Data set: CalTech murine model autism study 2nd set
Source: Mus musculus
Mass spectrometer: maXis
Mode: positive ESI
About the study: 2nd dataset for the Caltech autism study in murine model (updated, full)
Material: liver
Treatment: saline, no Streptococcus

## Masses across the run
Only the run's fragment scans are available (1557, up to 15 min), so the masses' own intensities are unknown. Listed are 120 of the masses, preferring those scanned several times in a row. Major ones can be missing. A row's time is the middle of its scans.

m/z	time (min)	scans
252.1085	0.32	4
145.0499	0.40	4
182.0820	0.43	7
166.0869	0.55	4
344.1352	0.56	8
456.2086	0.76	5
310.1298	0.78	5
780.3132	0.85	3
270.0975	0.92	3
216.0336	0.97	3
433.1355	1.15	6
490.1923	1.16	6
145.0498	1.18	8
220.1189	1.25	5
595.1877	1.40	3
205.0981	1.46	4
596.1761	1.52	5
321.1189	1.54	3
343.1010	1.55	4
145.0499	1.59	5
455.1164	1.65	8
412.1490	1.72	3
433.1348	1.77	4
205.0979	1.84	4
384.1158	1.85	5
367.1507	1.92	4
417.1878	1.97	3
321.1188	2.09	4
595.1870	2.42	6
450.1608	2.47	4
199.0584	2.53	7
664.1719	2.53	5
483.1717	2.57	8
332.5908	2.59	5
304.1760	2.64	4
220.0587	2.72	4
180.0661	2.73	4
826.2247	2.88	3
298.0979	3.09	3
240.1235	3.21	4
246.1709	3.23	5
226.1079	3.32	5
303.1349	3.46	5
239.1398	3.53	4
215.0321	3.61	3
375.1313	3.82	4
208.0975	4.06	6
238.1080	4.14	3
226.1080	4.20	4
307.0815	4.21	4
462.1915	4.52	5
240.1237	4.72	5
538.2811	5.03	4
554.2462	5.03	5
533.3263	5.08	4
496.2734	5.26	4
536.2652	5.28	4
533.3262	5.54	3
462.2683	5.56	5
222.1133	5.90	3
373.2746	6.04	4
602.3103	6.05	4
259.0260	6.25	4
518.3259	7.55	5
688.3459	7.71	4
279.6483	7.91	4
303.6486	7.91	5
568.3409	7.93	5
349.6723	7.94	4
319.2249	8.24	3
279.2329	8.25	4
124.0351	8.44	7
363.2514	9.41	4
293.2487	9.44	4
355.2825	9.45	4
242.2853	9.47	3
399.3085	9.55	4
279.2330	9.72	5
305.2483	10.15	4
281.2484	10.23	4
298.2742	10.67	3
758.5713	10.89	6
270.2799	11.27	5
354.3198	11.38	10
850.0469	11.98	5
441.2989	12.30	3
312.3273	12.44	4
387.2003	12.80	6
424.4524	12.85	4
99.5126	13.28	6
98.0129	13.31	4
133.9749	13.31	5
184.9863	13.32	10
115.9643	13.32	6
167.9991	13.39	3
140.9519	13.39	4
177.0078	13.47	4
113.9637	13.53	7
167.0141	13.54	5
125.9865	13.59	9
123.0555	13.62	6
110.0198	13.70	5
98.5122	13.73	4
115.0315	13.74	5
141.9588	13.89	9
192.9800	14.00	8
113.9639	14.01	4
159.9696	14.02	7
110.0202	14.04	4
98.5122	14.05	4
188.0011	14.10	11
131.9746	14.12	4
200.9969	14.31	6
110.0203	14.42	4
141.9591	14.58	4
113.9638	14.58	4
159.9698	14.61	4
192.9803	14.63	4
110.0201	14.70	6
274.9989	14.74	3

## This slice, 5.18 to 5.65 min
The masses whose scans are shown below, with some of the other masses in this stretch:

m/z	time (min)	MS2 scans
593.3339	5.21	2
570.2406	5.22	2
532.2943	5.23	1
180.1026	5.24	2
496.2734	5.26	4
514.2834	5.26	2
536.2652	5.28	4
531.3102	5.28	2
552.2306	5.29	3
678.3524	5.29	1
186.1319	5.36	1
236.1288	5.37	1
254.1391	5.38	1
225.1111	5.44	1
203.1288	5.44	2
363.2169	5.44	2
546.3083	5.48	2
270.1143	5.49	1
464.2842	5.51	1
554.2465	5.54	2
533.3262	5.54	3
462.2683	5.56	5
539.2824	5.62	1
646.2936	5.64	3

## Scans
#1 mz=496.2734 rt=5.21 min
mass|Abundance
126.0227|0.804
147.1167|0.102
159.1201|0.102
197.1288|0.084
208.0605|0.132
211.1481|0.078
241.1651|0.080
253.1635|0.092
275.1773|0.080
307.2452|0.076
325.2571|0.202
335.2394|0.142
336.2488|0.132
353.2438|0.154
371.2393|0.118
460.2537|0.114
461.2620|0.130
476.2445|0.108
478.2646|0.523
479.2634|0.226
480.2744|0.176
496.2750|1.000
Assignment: Composition C26H42NO6S+; not identified further.
Assigned peaks:
- 496.2750 C26H42NO6S+ (precursor)
- 478.2646 C26H40NO5S+ (H2O lost)
- 461.2620 C26H39NO4S+•
- 460.2537 C26H38NO4S+ (2 H2O lost)
- 371.2393 C24H35OS+ (C2H7NO5 lost)
- 325.2571 C20H37OS+ (C6H5NO5 lost)
- 307.2452 C20H35S+ (C6H7NO6 lost)
- 211.1481 C16H19+
- 208.0605 C10H10NO4+
- 159.1201 C9H19S+
- 147.1167 C11H15+
- 126.0227 C2H8NO3S+

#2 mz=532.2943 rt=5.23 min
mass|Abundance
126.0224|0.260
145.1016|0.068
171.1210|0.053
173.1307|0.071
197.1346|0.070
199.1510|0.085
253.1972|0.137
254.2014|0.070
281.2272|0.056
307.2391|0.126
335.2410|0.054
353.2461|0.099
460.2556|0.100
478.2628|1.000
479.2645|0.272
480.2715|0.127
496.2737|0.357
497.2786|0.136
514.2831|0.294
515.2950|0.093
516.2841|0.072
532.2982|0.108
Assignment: Tentatively CC(CC(O)C(=O)NCCS(=O)(=O)O)C1CCC2C3C(O)CC4CC(O)CCC4(C)C3CC(O)C12C or a related isomer (C26H45NO8S, [M+H]+).
Possible structures for C26H45NO8S [M+H]+ (probability):
- CC(CC(O)C(=O)NCCS(=O)(=O)O)C1CCC2C3C(O)CC4CC(O)CCC4(C)C3CC(O)C12C 20%
- CC(CC(O)C(=O)NCCS(=O)(=O)O)C1CC(O)C2C3C(O)CC4CC(O)CCC4(C)C3CCC12C 3%
- not listed 77%
Assigned peaks:
- 532.2982 C26H46NO8S+ (precursor)
- 514.2831 C26H44NO7S+ (H2O lost)
- 496.2737 C26H42NO6S+ (2 H2O lost)
- 478.2628 C26H40NO5S+ (3 H2O lost)
- 460.2556 C26H38NO4S+
- 353.2461 C24H33O2+
- 281.2272 C21H29+
- 199.1510 C12H23S+
- 171.1210 C10H19S+
- 145.1016 C11H13+
- 126.0224 C2H8NO3S+

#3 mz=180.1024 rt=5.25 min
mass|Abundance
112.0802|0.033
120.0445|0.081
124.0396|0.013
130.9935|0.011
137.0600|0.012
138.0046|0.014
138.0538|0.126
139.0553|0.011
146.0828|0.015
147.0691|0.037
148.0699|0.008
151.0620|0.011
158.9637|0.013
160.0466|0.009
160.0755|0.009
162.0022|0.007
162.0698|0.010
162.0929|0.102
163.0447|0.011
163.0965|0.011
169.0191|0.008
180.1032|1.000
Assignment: Likely formula C10H13NO2 ([M+H]+, ion C10H14NO2+). This scan alone may not settle the call.
Assigned peaks:
- 180.1032 C10H14NO2+ (precursor)
- 162.0929 C10H12NO+ (H2O lost)
- 147.0691 C9H9NO+•
- 137.0600 C8H9O2+ (C2H5N lost)
- 124.0396 C6H6NO2+ (C4H8 lost)
- 120.0445 C7H6NO+ (C3H8O lost)

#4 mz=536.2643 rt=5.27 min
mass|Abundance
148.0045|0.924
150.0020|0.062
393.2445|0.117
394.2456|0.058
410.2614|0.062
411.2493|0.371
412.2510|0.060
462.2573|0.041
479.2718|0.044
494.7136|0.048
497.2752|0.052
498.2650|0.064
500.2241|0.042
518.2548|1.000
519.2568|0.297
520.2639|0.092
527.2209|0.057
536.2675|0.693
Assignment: Tentatively CC(CCC(=O)NCCS(=O)(=O)O)C1CCC2C3C(O)CC4CC(O)CCC4(C)C3CC(=O)C12C or a related isomer (C26H43NO7S, [M+Na]+). Likely class: Steroids and steroid derivatives.
Assigned peaks:
- 536.2675 C26H43NNaO7S+ (precursor)
- 518.2548 C26H41NNaO6S+ (H2O lost)
- 411.2493 C24H36NaO4+ (C2H7NO3S lost)
- 148.0045 C2H7NNaO3S+

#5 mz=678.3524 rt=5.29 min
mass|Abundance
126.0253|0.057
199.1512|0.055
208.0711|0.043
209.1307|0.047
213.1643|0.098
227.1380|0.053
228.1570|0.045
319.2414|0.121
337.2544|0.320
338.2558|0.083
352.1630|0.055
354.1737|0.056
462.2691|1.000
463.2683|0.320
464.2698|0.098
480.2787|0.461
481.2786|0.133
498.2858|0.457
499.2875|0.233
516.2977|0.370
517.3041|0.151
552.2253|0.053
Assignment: Tentatively CC(CCC(=O)NCCS(=O)(=O)O)C1CCC2C3C(O)CC4CC(OC5OC(CO)C(O)C(O)C5O)CCC4(C)C3CC(O)C12C or a related isomer (C32H55NO12S, [M+H]+).
Possible structures for C32H55NO12S [M+H]+ (probability):
- CC(CCC(=O)NCCS(=O)(=O)O)C1CCC2C3C(O)CC4CC(OC5OC(CO)C(O)C(O)C5O)CCC4(C)C3CC(O)C12C 12%
- not listed 88%
Assigned peaks:
- 463.2683 C26H39O7+
- 462.2691 C22H40NO9+
- 352.1630 C14H26NO9+
- 319.2414 C24H31+
- 213.1643 C16H21+
- 199.1512 C12H23S+

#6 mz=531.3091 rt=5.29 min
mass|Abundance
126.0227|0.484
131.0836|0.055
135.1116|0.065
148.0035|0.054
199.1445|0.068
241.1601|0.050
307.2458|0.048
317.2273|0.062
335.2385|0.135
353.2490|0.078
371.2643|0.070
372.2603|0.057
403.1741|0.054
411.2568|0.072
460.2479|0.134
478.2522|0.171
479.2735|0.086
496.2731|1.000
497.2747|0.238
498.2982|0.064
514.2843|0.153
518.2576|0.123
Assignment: Appears at about the same time as scan 4, and together they fit one molecule, C26H43NO7S, as [M+Na]+ there and [M+NH4]+ here. That would make the ion C26H47N2O7S+.
Possible structures for C26H43NO7S [M+NH4]+ (probability):
- CC(CCC(=O)NCCS(=O)(=O)O)C1CCC2C3C(=O)C(O)C4CC(O)CCC4(C)C3CCC12C (in silico) 12%
- 7-oxo-taurodeoxycholate, CC(CCC(=O)NCCS(=O)(=O)O)C1CCC2C3C(=O)CC4CC(O)CCC4(C)C3CC(O)C12C 7%
- CC(CCC(=O)NCCS(=O)(=O)O)C1CCC23C4C(CC(O)C12C)C1(C)CCC(O)CC1CC43O 4%
- not listed 77%
Assigned peaks:
- 514.2843 C26H44NO7S+ (NH3 lost)
- 496.2731 C26H42NO6S+ (H2O + NH3 lost)
- 460.2479 C23H40O7S+•
- 411.2568 C23H39O4S+ (C3H8N2O3 lost)
- 307.2458 C20H35S+
- 241.1601 C17H21O+
- 199.1445 C10H19N2O2+
- 126.0227 C2H8NO3S+

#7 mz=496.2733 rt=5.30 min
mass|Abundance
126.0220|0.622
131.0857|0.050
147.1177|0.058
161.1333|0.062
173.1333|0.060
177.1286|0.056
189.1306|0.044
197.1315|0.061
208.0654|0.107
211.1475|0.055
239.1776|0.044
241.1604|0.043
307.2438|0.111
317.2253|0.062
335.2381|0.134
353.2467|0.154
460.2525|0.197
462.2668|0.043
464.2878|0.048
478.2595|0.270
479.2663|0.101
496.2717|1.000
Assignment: Appears at about the same time as scan 2, and together they fit one molecule, C26H45NO8S, as [M+H]+ there and [M+H-2H2O]+ here. That would make the ion C26H42NO6S+.
Assigned peaks:
- 496.2717 C26H42NO6S+ (precursor)
- 478.2595 C26H40NO5S+ (H2O lost)
- 460.2525 C26H38NO4S+ (2 H2O lost)
- 353.2467 C24H33O2+
- 335.2381 C24H31O+
- 317.2253 C24H29+
- 241.1604 C17H21O+
- 211.1475 C16H19+
- 208.0654 C7H14NO4S+
- 197.1315 C15H17+
- 189.1306 C10H21OS+
- 177.1286 C12H17O+
- 173.1333 C13H17+
- 161.1333 C12H17+
- 147.1177 C11H15+
- 131.0857 C10H11+
- 126.0220 C2H8NO3S+

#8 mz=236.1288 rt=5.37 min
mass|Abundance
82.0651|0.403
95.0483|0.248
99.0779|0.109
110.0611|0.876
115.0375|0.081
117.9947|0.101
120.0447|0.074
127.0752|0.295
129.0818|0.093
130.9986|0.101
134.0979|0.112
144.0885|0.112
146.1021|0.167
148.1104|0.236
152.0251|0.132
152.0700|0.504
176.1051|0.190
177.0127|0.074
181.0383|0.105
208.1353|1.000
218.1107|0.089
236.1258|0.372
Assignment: Likely formula C13H17NO3 ([M+H]+, ion C13H18NO3+). This scan alone may not settle the call.
Assigned peaks:
- 236.1258 C13H18NO3+ (precursor)
- 152.0700 C8H10NO2+ (C5H8O lost)
- 134.0979 C9H12N+ (C4H6O3 lost)
- 127.0752 C7H11O2+ (C6H7NO lost)
- 120.0447 C7H6NO+ (C6H12O2 lost)
- 110.0611 C6H8NO+ (C7H10O2 lost)
- 95.0483 C6H7O+ (C7H11NO2 lost)
- 82.0651 C5H8N+ (C8H10O3 lost)

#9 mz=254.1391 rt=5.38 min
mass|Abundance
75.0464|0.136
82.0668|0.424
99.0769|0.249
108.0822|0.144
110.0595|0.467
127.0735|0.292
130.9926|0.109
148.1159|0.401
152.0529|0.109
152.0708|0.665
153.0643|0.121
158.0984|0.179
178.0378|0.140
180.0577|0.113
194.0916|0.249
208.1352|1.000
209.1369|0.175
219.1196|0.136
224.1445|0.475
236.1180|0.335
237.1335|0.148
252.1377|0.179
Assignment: Likely formula C13H19NO4 ([M+H]+, ion C13H20NO4+).

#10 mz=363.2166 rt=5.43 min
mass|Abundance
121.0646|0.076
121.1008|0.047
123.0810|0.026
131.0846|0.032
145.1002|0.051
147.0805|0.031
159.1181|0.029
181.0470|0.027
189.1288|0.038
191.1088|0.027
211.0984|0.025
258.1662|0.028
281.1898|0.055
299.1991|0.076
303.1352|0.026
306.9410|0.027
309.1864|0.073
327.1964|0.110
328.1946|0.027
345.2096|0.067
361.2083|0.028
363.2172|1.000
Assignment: Likely formula C21H30O5 ([M+H]+, ion C21H31O5+).
Assigned peaks:
- 363.2172 C21H31O5+ (precursor)
- 327.1964 C21H27O3+ (2 H2O lost)
- 309.1864 C21H25O2+ (3 H2O lost)
- 299.1991 C20H27O2+ (CH2O2 + H2O lost)
- 281.1898 C20H25O+
- 211.0984 C11H15O4+ (C10H16O lost)
- 189.1288 C13H17O+ (C8H14O4 lost)
- 159.1181 C12H15+
- 147.0805 C10H11O+
- 145.1002 C11H13+
- 131.0846 C10H11+
- 123.0810 C8H11O+
- 121.1008 C9H13+
- 121.0646 C8H9O+

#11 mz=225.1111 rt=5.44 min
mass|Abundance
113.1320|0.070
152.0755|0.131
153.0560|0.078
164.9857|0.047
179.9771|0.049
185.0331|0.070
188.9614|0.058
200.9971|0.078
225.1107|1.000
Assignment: Best ion formula, uncertain: C10H18NaO4+. This ion alone may not settle the call.

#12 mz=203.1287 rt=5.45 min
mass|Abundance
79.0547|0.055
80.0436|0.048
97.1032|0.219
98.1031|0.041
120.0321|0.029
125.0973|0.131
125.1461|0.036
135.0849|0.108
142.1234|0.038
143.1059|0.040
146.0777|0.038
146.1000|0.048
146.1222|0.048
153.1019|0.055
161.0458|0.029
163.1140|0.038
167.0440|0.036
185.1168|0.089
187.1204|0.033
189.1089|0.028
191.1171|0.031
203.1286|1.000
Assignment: Best ion formula, uncertain: C10H19O4+.

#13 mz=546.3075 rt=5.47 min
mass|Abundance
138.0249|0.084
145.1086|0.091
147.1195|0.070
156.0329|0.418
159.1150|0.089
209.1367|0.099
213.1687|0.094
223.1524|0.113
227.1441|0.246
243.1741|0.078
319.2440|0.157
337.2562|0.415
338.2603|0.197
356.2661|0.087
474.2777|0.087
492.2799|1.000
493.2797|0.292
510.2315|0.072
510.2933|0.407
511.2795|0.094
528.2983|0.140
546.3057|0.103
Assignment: Likely formula C27H47NO8S ([M+H]+, ion C27H48NO8S+).
Possible structures for C27H47NO8S [M+H]+ (probability):
- CC(CCC(=O)NC(CO)CS(=O)(=O)O)C1CCC2C3C(O)CC4CC(O)CCC4(C)C3CC(O)C12C 42%
- CC(CCC(=O)NCC(O)CS(=O)(=O)O)C1CCC2C3C(O)CC4CC(O)CCC4(C)C3CC(O)C12C (in silico) 6%
- not listed 52%
Assigned peaks:
- 546.3057 C27H48NO8S+ (precursor)
- 528.2983 C27H46NO7S+ (H2O lost)
- 510.2933 C27H44NO6S+ (2 H2O lost)
- 492.2799 C27H42NO5S+ (3 H2O lost)
- 337.2562 C21H37OS+
- 243.1741 C17H23O+
- 227.1441 C16H19O+
- 223.1524 C14H23S+
- 213.1687 C13H25S+
- 209.1367 C13H21S+
- 156.0329 C3H10NO4S+
- 147.1195 C8H19S+

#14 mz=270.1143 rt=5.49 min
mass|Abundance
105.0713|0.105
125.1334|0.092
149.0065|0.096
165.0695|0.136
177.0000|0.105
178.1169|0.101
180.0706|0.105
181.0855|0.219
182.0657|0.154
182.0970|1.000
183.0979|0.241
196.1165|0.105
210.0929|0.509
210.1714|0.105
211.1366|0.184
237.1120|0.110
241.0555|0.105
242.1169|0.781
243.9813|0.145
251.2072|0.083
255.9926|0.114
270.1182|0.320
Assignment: Best ion formula, uncertain: C16H16NO3+. This scan alone may not settle the call.
Assigned peaks:
- 242.1169 C15H16NO2+ (CO lost)
- 210.0929 C14H12NO+ (C2H4O2 lost)
- 182.0970 C13H12N+ (C3H4O3 lost)
- 181.0855 C10H13O3+ (C6H3N lost)
- 165.0695 C13H9+ (C3H7NO3 lost)
- 105.0713 C8H9+ (C8H7NO3 lost)

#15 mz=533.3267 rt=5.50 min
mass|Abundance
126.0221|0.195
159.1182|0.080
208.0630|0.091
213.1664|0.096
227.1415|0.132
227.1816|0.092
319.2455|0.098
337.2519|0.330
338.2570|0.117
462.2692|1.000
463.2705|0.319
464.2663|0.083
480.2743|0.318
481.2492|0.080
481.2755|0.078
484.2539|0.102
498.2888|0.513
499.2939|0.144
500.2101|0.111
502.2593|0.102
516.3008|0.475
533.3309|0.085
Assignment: Level 3: C26H45NO7S | [M+NH4]+ | Taurocholic acid or isomer | CC(CCC(=O)NCCS(=O)(=O)O)C1CCC2C3C(O)CC4CC(O)CCC4(C)C3CC(O)C12C.
Assigned peaks:
- 533.3309 C26H49N2O7S+ (precursor)
- 516.3008 C26H46NO7S+ (NH3 lost)
- 498.2888 C26H44NO6S+ (H2O + NH3 lost)
- 462.2692 C26H40NO4S+
- 319.2455 C21H35S+
- 213.1664 C13H25S+
- 208.0630 C7H14NO4S+
- 159.1182 C12H15+
- 126.0221 C2H8NO3S+

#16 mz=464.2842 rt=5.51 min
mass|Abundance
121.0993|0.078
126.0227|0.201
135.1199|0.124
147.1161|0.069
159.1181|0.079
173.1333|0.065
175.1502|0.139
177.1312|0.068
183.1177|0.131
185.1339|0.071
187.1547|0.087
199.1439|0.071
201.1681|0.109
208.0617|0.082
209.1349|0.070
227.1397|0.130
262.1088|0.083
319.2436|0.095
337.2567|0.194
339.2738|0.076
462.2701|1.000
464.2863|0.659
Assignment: Best ion formula, uncertain: C26H42NO4S+.

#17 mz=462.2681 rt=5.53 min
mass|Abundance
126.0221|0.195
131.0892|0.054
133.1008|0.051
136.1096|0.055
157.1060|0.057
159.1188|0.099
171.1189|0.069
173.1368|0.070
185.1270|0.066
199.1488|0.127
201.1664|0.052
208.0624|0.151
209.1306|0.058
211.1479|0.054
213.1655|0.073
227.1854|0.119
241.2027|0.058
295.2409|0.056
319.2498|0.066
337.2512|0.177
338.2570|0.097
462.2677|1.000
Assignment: Likely formula C26H43NO6S ([M+H-2H2O]+, ion C26H40NO4S+).
Assigned peaks:
- 462.2677 C26H40NO4S+ (precursor)
- 337.2512 C24H33O+ (C2H7NO3S lost)
- 319.2498 C20H33NO2+•
- 295.2409 C22H31+ (C4H9NO4S lost)
- 213.1655 C16H21+
- 211.1479 C16H19+
- 208.0624 C10H10NO4+
- 201.1664 C12H25S+
- 199.1488 C15H19+
- 173.1368 C10H21S+
- 157.1060 C9H17S+
- 133.1008 C10H13+
- 131.0892 C7H15S+
- 126.0221 C2H8NO3S+

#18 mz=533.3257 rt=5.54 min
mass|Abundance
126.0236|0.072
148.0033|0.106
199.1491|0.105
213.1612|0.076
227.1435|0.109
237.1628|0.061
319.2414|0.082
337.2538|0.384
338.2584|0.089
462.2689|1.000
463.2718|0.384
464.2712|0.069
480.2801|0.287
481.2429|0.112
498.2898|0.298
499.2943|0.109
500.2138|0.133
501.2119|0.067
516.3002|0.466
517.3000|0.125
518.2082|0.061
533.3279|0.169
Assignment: Formula C26H45NO7S, ion [M+NH4]+. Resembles Taurocholic acid (OS(=O)(=O)CCNC(=O)CCC(C)C1CCC2C3C(O)CC4CC(O)CCC4(C)C3CC(O)C12C) but not peak for peak; possibly an isomer.
Assigned peaks:
- 533.3279 C26H49N2O7S+ (precursor)
- 516.3002 C26H46NO7S+ (NH3 lost)
- 498.2898 C26H44NO6S+ (H2O + NH3 lost)
- 480.2801 C26H42NO5S+ (2 H2O + NH3 lost)
- 462.2689 C26H40NO4S+
- 227.1435 C16H19O+
- 213.1612 C11H21N2O2+
- 199.1491 C15H19+

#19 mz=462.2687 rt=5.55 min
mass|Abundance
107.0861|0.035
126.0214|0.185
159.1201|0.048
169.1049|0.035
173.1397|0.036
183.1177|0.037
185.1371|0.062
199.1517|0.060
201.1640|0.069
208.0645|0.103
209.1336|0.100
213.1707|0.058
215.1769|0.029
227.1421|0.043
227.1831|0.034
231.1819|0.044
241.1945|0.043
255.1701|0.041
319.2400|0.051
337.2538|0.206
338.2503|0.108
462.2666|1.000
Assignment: Best ion formula, uncertain: C26H40NO4S+. Possibly formed in the source.
Assigned peaks:
- 462.2666 C26H40NO4S+ (precursor)
- 337.2538 C24H33O+ (C2H7NO3S lost)
- 241.1945 C18H25+
- 227.1831 C14H27S+
- 227.1421 C16H19O+
- 209.1336 C16H17+
- 208.0645 C7H14NO4S+
- 201.1640 C15H21+
- 199.1517 C12H23S+
- 185.1371 C11H21S+
- 183.1177 C14H15+
- 169.1049 C10H17S+
- 159.1201 C9H19S+
- 126.0214 C2H8NO3S+
- 107.0861 C8H11+

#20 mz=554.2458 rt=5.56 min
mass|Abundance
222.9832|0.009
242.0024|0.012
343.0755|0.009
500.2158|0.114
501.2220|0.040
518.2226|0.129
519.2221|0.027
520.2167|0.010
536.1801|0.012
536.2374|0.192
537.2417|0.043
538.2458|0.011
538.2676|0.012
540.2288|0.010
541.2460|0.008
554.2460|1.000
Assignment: Precursor loses H2O to 536.2374, 2 H2O to 518.2226, 3 H2O to 500.2158.

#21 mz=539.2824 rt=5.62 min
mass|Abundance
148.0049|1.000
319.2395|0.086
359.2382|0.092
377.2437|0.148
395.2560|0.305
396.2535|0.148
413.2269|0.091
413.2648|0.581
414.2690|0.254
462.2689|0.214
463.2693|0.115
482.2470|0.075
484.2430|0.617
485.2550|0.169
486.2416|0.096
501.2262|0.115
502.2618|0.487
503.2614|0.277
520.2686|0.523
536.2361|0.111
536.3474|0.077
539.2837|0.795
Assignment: Likely Taurocholic acid, CC(CCC(=O)NCCS(=O)(=O)O)C1CCC2C3C(O)CC4CC(O)CCC4(C)C3CC(O)C12C or a close isomer (C26H45NO7S, [M+Na]+). The selected precursor is its M+1 isotope peak.

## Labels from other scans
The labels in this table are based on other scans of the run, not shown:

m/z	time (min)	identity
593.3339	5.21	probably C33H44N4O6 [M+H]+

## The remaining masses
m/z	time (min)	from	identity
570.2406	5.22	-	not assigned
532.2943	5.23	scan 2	tentatively CC(CC(O)C(=O)NCCS(=O)(=O)O)C1CCC2C3C(O)CC4CC(O)CCC4(C)C3CC(O)C12C or an isomer, C26H45NO8S [M+H]+
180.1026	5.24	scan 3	probably C10H13NO2 [M+H]+
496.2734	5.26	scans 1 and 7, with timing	probably [M+H-2H2O]+ of the molecule that gives 532.2943 (C26H45NO8S)
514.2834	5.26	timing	probably [M+H-H2O]+ of the molecule that gives 532.2943 (C26H45NO8S)
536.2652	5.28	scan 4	tentatively CC(CCC(=O)NCCS(=O)(=O)O)C1CCC2C3C(O)CC4CC(O)CCC4(C)C3CC(=O)C12C or an isomer, C26H43NO7S [M+Na]+
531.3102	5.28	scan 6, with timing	probably [M+NH4]+ of the molecule that gives 536.2652 (C26H43NO7S)
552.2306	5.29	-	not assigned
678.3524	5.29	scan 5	tentatively CC(CCC(=O)NCCS(=O)(=O)O)C1CCC2C3C(O)CC4CC(OC5OC(CO)C(O)C(O)C5O)CCC4(C)C3CC(O)C12C or an isomer, C32H55NO12S [M+H]+
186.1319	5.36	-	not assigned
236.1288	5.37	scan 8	probably C13H17NO3 [M+H]+
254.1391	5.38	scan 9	probably C13H19NO4 [M+H]+
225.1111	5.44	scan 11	tentatively C10H18NaO4+
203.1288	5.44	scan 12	tentatively C10H19O4+
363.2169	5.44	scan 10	probably C21H30O5 [M+H]+
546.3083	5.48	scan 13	probably C27H47NO8S [M+H]+
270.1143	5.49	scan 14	tentatively C16H16NO3+
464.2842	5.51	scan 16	tentatively C26H42NO4S+
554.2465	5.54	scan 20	not assigned
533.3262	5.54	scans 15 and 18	tentatively Taurocholic acid or an isomer, C26H45NO7S [M+NH4]+
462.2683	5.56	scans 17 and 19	probably C26H43NO6S [M+H-2H2O]+
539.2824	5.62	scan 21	perhaps an isotope peak of C26H45NNaO7S+
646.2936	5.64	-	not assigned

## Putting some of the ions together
- At 5.23 min, 3 masses probably come from one molecule, tentatively CC(CC(O)C(=O)NCCS(=O)(=O)O)C1CCC2C3C(O)CC4CC(O)CCC4(C)C3CC(O)C12C or an isomer (C26H45NO8S): 532.2943 [M+H]+, 514.2834 [M+H-H2O]+ and 496.2734 [M+H-2H2O]+.
- At 5.28 min, 2 masses probably come from one molecule, tentatively CC(CCC(=O)NCCS(=O)(=O)O)C1CCC2C3C(O)CC4CC(O)CCC4(C)C3CC(=O)C12C or an isomer (C26H43NO7S): 536.2652 [M+Na]+ and 531.3102 [M+NH4]+.